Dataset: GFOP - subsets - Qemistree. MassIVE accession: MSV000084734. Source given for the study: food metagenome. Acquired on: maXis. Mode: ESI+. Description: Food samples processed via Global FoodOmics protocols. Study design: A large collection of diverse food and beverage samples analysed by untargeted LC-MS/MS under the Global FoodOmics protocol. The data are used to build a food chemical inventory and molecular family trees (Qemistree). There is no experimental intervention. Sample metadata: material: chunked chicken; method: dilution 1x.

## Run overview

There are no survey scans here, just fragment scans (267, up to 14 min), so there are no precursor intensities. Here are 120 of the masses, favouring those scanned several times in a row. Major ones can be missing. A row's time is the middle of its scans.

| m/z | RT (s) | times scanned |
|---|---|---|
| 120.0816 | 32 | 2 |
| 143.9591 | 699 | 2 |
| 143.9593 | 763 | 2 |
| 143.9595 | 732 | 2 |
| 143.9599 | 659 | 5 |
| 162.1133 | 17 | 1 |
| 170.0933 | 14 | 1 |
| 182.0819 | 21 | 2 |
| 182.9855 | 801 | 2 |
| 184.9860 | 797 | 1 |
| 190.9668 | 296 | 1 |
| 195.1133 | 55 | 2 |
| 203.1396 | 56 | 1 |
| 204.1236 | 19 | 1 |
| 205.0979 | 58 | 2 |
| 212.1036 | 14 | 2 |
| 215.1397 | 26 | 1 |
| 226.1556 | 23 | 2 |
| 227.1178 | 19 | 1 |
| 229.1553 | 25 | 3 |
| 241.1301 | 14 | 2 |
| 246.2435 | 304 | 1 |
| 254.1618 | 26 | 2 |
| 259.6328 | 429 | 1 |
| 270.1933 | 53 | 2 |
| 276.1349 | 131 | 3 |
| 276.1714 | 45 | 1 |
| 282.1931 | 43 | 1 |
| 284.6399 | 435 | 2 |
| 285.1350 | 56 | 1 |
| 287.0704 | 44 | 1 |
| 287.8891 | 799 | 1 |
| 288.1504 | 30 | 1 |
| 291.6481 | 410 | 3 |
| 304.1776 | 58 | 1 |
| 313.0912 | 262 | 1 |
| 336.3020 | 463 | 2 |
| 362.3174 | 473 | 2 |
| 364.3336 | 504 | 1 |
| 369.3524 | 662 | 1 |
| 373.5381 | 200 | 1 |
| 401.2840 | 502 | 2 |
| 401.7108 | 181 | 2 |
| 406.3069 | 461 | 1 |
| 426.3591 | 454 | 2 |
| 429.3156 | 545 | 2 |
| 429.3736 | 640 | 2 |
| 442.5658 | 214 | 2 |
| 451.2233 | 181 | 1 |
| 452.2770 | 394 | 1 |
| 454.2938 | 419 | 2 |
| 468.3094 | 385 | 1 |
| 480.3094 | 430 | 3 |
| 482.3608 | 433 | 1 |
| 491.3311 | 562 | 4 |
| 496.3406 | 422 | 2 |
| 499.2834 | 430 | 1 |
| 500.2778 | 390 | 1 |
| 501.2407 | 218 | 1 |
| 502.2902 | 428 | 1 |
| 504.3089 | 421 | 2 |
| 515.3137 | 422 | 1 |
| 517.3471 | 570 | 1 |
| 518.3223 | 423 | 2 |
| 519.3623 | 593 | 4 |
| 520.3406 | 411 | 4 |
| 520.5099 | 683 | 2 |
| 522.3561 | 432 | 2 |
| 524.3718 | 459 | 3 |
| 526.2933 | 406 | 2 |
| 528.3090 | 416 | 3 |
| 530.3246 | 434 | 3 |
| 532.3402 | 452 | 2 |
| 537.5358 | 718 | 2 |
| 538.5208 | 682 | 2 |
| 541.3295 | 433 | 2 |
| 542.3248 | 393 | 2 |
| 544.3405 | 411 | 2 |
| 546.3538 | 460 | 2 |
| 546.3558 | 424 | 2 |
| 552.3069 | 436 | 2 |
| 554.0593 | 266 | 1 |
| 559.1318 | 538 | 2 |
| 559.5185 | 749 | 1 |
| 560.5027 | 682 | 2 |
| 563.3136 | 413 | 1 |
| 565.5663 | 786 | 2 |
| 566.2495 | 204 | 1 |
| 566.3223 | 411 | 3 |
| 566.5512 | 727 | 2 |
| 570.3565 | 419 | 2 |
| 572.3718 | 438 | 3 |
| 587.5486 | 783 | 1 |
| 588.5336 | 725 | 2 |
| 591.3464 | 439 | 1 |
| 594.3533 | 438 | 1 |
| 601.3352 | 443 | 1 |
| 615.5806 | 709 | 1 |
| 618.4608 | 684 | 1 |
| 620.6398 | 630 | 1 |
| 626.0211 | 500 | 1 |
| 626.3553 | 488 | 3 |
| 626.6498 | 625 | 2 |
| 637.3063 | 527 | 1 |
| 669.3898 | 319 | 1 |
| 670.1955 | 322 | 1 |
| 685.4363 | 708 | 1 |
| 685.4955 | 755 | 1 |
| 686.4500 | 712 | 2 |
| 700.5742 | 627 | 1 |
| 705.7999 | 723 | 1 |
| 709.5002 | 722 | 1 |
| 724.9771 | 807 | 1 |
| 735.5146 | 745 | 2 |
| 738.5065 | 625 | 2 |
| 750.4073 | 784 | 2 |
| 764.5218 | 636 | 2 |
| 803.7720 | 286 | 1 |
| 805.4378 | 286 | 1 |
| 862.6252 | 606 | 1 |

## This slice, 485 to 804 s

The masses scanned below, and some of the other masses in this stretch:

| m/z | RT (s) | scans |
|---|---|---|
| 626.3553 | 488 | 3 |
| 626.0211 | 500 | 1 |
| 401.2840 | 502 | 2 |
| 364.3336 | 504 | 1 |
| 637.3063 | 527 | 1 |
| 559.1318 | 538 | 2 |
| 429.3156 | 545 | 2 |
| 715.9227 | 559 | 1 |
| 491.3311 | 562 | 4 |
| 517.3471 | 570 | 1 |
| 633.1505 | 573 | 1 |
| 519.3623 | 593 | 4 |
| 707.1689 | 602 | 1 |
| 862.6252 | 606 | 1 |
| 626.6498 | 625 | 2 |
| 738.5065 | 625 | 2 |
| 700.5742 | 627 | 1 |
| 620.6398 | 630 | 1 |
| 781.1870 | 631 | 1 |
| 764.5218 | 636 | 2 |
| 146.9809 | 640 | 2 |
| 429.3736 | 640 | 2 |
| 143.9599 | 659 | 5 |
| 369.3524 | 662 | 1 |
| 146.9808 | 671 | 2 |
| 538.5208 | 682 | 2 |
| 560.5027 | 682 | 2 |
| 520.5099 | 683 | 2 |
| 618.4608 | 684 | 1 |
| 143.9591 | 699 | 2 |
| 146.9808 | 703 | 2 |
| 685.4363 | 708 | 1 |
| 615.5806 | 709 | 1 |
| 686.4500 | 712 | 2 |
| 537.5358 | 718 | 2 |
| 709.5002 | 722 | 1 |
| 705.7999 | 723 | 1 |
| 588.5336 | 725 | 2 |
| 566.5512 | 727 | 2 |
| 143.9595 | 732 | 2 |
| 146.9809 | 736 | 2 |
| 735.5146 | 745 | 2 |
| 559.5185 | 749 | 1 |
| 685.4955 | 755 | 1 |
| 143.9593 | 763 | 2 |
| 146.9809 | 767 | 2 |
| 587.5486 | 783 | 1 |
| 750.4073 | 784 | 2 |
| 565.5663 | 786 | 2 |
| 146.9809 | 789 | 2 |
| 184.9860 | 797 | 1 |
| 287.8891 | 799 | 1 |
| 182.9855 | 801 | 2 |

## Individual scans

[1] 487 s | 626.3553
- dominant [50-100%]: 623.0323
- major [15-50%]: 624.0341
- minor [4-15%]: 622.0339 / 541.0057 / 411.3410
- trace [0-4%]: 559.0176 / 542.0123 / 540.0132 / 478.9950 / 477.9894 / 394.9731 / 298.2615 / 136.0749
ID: Composition C32H52NO11+; not identified further. Some main peaks are unassigned, so the spectrum may be mixed.

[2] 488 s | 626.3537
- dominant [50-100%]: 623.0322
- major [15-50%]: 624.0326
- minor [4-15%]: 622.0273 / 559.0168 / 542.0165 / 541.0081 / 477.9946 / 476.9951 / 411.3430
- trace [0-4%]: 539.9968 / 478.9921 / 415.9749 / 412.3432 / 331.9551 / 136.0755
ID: Ion formula probably C32H52NO11+. A better scan would help confirm this. Some main peaks are unassigned, so the spectrum may be mixed.

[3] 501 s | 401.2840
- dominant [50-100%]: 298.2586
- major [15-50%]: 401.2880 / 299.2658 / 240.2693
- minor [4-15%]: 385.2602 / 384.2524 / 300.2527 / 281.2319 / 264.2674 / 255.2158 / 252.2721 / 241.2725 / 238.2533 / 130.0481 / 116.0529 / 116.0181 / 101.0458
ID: Likely formula C21H40N2O3S ([M+H]+, ion C21H41N2O3S+). Estimated probability 0.82.
Possible structures for C21H40N2O3S [M+H]+ (probability):
CCCCCCCCCCCCCCCC1NC(C(=O)NCC(=O)O)CS1 (in silico): 18%
not listed: 82%
Peak formulas, by exact mass:
m/z 116.0181 C4H6NOS+
m/z 116.0529 C5H10NS+
m/z 240.2693 C16H34N+ (loss of C5H7NO3S)
m/z 255.2158 C16H31S+ (loss of C5H10N2O3)
m/z 281.2319 C18H33S+ (loss of C3H8N2O3)
m/z 298.2586 C18H36NS+ (loss of C3H5NO3)
m/z 401.2880 precursor

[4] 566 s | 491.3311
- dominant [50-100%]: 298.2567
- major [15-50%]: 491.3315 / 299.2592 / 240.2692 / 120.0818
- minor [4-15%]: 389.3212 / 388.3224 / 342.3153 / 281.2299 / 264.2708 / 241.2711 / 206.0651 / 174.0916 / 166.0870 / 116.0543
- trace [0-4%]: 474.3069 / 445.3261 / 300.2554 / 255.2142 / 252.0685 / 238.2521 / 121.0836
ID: Likely formula C28H46N2O3S ([M+H]+, ion C28H47N2O3S+).

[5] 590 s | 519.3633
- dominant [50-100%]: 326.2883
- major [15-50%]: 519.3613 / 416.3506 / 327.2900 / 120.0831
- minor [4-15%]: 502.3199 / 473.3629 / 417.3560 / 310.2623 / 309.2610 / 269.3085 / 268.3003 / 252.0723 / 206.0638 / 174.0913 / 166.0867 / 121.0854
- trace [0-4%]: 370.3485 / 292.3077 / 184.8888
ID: Likely formula C30H50N2O3S ([M+H]+, ion C30H51N2O3S+).

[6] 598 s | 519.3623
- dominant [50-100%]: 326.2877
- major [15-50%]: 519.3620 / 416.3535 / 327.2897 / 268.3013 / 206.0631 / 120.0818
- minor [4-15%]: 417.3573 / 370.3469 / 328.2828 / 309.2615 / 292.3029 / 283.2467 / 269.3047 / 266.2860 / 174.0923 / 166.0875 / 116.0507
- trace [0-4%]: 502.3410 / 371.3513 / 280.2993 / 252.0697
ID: Likely formula C30H50N2O3S ([M+H]+, ion C30H51N2O3S+).

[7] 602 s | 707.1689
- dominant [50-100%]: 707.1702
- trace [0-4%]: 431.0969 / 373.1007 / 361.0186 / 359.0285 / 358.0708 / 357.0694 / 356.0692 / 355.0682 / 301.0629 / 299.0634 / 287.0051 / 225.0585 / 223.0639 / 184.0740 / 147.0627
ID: Likely siloxane background ion. A better scan would help confirm this. Estimated probability 0.93.

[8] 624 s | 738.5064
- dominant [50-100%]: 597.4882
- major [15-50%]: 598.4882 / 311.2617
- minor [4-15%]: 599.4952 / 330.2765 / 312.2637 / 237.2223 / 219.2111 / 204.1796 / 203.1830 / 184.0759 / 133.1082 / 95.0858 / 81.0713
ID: Composition C41H73NO8P+; not identified further.

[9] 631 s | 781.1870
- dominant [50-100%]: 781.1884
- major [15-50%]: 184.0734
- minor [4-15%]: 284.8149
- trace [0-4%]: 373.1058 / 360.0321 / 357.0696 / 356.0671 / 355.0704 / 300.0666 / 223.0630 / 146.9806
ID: Likely siloxane background ion. A better scan would help confirm this. Estimated probability 0.93.

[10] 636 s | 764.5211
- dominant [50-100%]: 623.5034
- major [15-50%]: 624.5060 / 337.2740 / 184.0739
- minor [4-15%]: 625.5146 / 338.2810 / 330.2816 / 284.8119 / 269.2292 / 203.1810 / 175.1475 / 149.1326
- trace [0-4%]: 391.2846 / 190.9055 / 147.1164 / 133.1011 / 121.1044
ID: Composition C43H75NO8P+; not identified further.

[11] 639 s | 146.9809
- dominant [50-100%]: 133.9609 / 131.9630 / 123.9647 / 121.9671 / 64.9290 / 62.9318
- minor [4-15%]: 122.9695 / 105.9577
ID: Likely inorganic or metal-containing ion. Estimated probability 0.80.

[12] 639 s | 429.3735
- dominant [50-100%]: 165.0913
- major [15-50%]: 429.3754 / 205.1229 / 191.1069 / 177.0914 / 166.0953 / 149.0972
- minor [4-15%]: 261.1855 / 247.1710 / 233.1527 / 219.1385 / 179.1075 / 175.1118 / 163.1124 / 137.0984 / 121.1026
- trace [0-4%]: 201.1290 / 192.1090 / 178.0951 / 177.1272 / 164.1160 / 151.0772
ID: Likely formula C29H48O2 ([M+H]+, ion C29H49O2+). Estimated probability 0.72.
Peak formulas, by exact mass:
m/z 121.1026 C9H13+
m/z 149.0972 C10H13O+
m/z 163.1124 C11H15O+
m/z 165.0913 C10H13O2+
m/z 177.0914 C11H13O2+
m/z 179.1075 C11H15O2+
m/z 191.1069 C12H15O2+
m/z 205.1229 C13H17O2+
m/z 219.1385 C14H19O2+
m/z 247.1710 C16H23O2+ (loss of C13H26)
m/z 429.3754 precursor

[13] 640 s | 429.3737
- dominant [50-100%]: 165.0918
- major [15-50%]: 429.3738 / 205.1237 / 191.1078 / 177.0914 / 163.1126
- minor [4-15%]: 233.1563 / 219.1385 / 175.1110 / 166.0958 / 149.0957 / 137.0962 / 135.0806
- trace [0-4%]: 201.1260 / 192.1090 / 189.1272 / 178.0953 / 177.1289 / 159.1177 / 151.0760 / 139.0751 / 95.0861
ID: Likely formula C29H48O2 ([M+H]+, ion C29H49O2+). Estimated probability 0.72. Likely class: Prenol lipids.
Peak formulas, by exact mass:
m/z 135.0806 C9H11O+
m/z 137.0962 C9H13O+
m/z 163.1126 C11H15O+
m/z 165.0918 C10H13O2+
m/z 177.0914 C11H13O2+
m/z 191.1078 C12H15O2+
m/z 205.1237 C13H17O2+
m/z 219.1385 C14H19O2+
m/z 429.3738 precursor

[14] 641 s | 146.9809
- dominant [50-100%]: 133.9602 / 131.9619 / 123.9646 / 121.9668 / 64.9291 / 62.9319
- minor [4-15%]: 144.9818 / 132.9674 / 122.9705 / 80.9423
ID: Likely inorganic or metal-containing ion. Estimated probability 0.80.

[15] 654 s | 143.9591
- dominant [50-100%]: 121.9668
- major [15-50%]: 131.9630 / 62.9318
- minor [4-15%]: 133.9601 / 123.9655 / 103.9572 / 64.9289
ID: Likely inorganic or metal-containing ion. Estimated probability 0.80.

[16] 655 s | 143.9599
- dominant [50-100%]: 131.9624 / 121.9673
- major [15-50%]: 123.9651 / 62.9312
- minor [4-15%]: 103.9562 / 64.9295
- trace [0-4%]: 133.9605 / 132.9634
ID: Likely inorganic or metal-containing ion. Estimated probability 0.80.

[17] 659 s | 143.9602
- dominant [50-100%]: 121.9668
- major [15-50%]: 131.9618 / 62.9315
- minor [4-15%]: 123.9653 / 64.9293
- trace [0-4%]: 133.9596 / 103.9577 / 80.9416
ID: Likely inorganic or metal-containing ion. Estimated probability 0.80.

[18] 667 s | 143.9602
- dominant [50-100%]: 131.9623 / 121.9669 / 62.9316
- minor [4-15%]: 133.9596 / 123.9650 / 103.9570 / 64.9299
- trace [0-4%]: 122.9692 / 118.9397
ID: Likely inorganic or metal-containing ion. Estimated probability 0.80.

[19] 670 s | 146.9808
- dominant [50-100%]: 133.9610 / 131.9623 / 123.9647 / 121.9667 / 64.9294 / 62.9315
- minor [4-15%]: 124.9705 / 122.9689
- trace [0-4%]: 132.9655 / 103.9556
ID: Likely inorganic or metal-containing ion. Estimated probability 0.80.

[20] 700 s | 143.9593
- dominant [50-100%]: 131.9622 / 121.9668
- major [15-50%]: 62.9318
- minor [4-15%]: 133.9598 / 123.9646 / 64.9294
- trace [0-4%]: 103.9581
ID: Likely inorganic or metal-containing ion. Estimated probability 0.80.

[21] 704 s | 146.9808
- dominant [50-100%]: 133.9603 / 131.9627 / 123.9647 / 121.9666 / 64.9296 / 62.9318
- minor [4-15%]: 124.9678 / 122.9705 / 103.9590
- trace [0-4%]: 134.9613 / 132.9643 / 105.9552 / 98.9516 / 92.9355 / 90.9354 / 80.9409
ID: Likely inorganic or metal-containing ion. Estimated probability 0.80.

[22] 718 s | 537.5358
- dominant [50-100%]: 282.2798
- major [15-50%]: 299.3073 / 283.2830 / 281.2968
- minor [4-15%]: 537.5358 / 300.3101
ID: [M+H]+ of C34H68N2O2; a weak lead is N-[2-(hexadecanoylamino)ethyl]hexadecanamide, CCCCCCCCCCCCCCCC(=O)NCCNC(=O)CCCCCCCCCCCCCCC or something close to it. Estimated probability 0.68. Likely class: Fatty Acyls.
Peak formulas, by exact mass:
m/z 281.2968 C18H37N2+
m/z 282.2798 C18H36NO+
m/z 299.3073 C18H39N2O+
m/z 537.5358 precursor

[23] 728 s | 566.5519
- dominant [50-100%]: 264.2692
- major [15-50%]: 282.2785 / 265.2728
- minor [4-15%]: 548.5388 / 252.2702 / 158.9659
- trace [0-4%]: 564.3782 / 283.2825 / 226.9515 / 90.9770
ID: Composition C36H72NO3+; not identified further. A better scan would help confirm this.

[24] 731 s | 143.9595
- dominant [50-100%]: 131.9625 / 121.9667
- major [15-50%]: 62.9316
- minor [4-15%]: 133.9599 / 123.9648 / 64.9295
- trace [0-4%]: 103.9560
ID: Likely inorganic or metal-containing ion. Estimated probability 0.80.

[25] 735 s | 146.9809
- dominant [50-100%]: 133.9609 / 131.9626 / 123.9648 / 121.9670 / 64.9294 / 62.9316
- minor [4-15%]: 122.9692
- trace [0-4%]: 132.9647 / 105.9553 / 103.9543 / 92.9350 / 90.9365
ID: Likely inorganic or metal-containing ion. Estimated probability 0.80.

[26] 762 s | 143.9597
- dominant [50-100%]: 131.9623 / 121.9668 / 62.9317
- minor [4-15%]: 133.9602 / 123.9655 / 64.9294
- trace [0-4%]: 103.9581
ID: Likely inorganic or metal-containing ion. Estimated probability 0.80.

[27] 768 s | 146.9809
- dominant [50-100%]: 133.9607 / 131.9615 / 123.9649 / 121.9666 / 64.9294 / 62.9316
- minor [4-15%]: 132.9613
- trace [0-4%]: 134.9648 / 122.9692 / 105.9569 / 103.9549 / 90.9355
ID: Likely inorganic or metal-containing ion. Estimated probability 0.80.

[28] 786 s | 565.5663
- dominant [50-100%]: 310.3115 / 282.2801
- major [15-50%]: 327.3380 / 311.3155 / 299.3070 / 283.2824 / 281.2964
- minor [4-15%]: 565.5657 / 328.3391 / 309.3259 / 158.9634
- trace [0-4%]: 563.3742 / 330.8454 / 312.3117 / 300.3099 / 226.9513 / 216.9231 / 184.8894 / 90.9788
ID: [M+H]+ of C36H72N2O2; a weak lead is N-[2-(hexadecanoylamino)ethyl]octadecanamide, CCCCCCCCCCCCCCCCCC(=O)NCCNC(=O)CCCCCCCCCCCCCCC or something close to it. Estimated probability 0.63. Likely class: Fatty Acyls.
Peak formulas, by exact mass:
m/z 281.2964 C18H37N2+
m/z 282.2801 C18H36NO+
m/z 299.3070 C18H39N2O+
m/z 310.3115 C20H40NO+
m/z 327.3380 C20H43N2O+
m/z 565.5657 precursor

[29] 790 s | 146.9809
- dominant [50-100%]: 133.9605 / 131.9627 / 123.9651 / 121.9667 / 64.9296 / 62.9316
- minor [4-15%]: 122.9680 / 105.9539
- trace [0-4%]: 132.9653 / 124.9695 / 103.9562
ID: Likely inorganic or metal-containing ion. Estimated probability 0.80.

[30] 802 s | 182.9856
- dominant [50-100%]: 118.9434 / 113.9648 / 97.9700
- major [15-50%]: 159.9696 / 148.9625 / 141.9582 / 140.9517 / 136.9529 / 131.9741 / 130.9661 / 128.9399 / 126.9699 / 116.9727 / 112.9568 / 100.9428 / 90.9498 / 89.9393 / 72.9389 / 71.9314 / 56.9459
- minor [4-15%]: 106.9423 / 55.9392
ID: Likely inorganic or metal-containing ion. Estimated probability 0.80.

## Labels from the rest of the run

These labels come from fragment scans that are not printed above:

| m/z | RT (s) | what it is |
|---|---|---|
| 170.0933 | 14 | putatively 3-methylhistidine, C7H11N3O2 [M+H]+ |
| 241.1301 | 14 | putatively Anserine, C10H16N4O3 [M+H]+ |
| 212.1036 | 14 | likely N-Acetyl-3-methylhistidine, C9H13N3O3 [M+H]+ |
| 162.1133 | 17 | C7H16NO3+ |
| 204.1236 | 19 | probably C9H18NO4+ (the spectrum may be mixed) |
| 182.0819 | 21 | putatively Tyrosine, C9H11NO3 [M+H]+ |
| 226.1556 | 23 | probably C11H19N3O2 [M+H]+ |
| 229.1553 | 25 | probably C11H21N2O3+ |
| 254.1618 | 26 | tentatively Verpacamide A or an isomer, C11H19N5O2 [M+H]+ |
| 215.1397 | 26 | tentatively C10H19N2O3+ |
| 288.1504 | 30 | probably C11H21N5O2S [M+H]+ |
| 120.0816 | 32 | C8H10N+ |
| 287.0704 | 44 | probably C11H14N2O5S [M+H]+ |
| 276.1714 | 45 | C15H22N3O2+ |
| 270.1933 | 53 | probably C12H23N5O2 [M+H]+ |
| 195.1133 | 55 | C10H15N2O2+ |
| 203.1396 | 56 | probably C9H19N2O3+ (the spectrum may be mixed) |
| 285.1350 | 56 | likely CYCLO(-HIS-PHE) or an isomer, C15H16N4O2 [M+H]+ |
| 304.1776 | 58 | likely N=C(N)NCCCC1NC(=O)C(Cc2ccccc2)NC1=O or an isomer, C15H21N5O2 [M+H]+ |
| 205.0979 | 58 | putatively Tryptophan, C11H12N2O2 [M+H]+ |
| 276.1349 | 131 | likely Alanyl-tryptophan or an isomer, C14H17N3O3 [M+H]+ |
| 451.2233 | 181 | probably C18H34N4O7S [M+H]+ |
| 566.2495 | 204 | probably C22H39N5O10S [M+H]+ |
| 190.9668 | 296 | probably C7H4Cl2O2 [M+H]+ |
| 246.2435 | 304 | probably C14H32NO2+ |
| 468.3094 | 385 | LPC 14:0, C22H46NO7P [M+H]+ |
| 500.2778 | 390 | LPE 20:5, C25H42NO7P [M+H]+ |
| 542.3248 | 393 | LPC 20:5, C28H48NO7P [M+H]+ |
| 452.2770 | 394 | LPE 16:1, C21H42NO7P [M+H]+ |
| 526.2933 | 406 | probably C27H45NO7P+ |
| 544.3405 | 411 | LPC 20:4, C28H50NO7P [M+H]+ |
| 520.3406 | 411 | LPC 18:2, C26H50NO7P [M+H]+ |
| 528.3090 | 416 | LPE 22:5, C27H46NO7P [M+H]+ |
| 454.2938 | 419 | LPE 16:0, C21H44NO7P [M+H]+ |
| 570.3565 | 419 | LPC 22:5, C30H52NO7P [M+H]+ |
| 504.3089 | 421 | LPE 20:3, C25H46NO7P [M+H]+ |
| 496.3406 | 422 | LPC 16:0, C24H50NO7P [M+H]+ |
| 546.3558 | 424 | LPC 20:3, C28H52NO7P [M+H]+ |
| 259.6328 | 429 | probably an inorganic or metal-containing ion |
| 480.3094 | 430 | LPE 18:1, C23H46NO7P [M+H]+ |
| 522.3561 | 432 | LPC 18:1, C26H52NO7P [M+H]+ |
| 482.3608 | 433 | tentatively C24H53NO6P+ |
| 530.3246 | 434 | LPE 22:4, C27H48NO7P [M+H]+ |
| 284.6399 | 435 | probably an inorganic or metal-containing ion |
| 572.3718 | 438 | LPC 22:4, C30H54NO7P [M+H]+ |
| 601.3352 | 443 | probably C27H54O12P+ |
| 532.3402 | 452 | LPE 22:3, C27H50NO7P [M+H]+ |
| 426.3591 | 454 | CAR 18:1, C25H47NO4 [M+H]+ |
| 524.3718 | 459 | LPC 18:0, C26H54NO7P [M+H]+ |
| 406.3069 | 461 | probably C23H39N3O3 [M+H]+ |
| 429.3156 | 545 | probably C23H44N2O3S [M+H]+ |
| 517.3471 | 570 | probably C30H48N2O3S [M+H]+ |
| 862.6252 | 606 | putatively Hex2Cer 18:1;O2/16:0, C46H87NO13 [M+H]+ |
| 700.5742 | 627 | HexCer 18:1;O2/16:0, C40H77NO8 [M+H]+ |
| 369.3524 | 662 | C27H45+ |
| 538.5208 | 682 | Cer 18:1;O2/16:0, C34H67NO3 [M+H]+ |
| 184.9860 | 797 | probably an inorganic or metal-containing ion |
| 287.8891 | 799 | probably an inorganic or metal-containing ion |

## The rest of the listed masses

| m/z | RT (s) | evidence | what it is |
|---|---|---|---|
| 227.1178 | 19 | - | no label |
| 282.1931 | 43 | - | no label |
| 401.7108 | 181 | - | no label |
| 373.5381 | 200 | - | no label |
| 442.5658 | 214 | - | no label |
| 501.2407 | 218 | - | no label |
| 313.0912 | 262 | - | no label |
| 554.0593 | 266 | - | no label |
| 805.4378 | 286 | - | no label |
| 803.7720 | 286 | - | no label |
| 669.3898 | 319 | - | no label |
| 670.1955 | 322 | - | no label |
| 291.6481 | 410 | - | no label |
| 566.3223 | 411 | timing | probably [M+Na]+ of the molecule that gives 544.3405 (LPC 20:4) |
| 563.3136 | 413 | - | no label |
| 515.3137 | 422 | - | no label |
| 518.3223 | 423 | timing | probably [M+Na]+ of the molecule that gives 496.3406 (LPC 16:0) |
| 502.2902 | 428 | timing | probably [M+Na]+ of the molecule that gives 480.3094 (LPE 18:1) |
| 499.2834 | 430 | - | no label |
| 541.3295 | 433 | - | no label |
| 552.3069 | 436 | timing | probably [M+Na]+ of the molecule that gives 530.3246 (LPE 22:4) |
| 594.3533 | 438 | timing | probably [M+Na]+ of the molecule that gives 572.3718 (LPC 22:4) |
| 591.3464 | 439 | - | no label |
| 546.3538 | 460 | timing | probably [M+Na]+ of the molecule that gives 524.3718 (LPC 18:0) |
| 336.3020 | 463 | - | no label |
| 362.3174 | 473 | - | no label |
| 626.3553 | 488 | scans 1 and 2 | probably C32H52NO11+ (the spectrum may be mixed) |
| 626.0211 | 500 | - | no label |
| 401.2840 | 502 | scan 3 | probably C21H40N2O3S [M+H]+ |
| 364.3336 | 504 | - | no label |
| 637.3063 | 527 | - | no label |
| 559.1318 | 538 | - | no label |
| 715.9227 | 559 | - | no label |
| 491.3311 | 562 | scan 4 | probably C28H46N2O3S [M+H]+ |
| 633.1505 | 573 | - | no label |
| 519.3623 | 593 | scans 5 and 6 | probably C30H50N2O3S [M+H]+ |
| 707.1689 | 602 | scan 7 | probably a siloxane background ion |
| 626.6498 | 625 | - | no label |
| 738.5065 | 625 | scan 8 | probably C41H73NO8P+ |
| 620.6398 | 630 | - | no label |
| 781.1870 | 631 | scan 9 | probably a siloxane background ion |
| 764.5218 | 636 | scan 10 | probably C43H75NO8P+ |
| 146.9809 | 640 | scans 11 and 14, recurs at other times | probably an inorganic or metal-containing ion (perhaps background, or a peak's tail) |
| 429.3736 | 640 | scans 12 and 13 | probably C29H48O2 [M+H]+ |
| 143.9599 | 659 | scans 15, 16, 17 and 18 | probably an inorganic or metal-containing ion |
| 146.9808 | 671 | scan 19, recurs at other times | probably an inorganic or metal-containing ion (perhaps background, or a peak's tail) |
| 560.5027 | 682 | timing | probably [M+Na]+ of the molecule that gives 538.5208 (Cer 18:1;O2/16:0) |
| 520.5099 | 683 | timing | probably [M+H-H2O]+ of the molecule that gives 538.5208 (Cer 18:1;O2/16:0) |
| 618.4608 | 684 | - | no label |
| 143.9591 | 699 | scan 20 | probably an inorganic or metal-containing ion |
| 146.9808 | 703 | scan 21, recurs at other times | probably an inorganic or metal-containing ion (perhaps background, or a peak's tail) |
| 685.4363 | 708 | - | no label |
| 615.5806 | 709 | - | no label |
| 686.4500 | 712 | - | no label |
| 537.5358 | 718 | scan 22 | tentatively N-[2-(hexadecanoylamino)ethyl]hexadecanamide or an isomer, C34H68N2O2 [M+H]+, usually a lab contaminant |
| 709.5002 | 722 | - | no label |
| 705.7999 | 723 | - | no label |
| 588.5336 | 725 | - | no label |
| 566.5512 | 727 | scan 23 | probably C36H72NO3+ |
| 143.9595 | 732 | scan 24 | probably an inorganic or metal-containing ion |
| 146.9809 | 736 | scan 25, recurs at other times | probably an inorganic or metal-containing ion (perhaps background, or a peak's tail) |
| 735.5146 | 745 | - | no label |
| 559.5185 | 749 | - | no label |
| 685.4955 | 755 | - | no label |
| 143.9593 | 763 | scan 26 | probably an inorganic or metal-containing ion |
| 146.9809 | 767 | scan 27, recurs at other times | probably an inorganic or metal-containing ion (perhaps background, or a peak's tail) |
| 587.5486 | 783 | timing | probably [M+Na]+ of the molecule that gives 565.5663 (tentatively N-[2-(hexadecanoylamino)ethyl]octadecanamide or an isomer), usually a lab contaminant |
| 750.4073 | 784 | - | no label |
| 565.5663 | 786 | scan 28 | tentatively N-[2-(hexadecanoylamino)ethyl]octadecanamide or an isomer, C36H72N2O2 [M+H]+, usually a lab contaminant |
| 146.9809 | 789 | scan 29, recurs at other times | probably an inorganic or metal-containing ion (perhaps background, or a peak's tail) |
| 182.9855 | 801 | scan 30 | probably an inorganic or metal-containing ion |
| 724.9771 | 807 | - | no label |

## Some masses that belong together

- At 411 s, 2 masses probably come from one molecule, LPC 20:4 (C28H50NO7P): 544.3405 [M+H]+ and 566.3223 [M+Na]+.
- At 422 s, 2 masses probably come from one molecule, LPC 16:0 (C24H50NO7P): 496.3406 [M+H]+ and 518.3223 [M+Na]+.
- At 430 s, 2 masses probably come from one molecule, LPE 18:1 (C23H46NO7P): 480.3094 [M+H]+ and 502.2902 [M+Na]+.
- At 434 s, 2 masses probably come from one molecule, LPE 22:4 (C27H48NO7P): 530.3246 [M+H]+ and 552.3069 [M+Na]+.
- At 438 s, 2 masses probably come from one molecule, LPC 22:4 (C30H54NO7P): 572.3718 [M+H]+ and 594.3533 [M+Na]+.
- At 459 s, 2 masses probably come from one molecule, LPC 18:0 (C26H54NO7P): 524.3718 [M+H]+ and 546.3538 [M+Na]+.
- At 682 s, 3 masses probably come from one molecule, Cer 18:1;O2/16:0 (C34H67NO3): 538.5208 [M+H]+, 560.5027 [M+Na]+ and 520.5099 [M+H-H2O]+.
- At 786 s, 2 masses probably come from one molecule, tentatively N-[2-(hexadecanoylamino)ethyl]octadecanamide or an isomer (C36H72N2O2), usually a lab contaminant: 565.5663 [M+H]+ and 587.5486 [M+Na]+.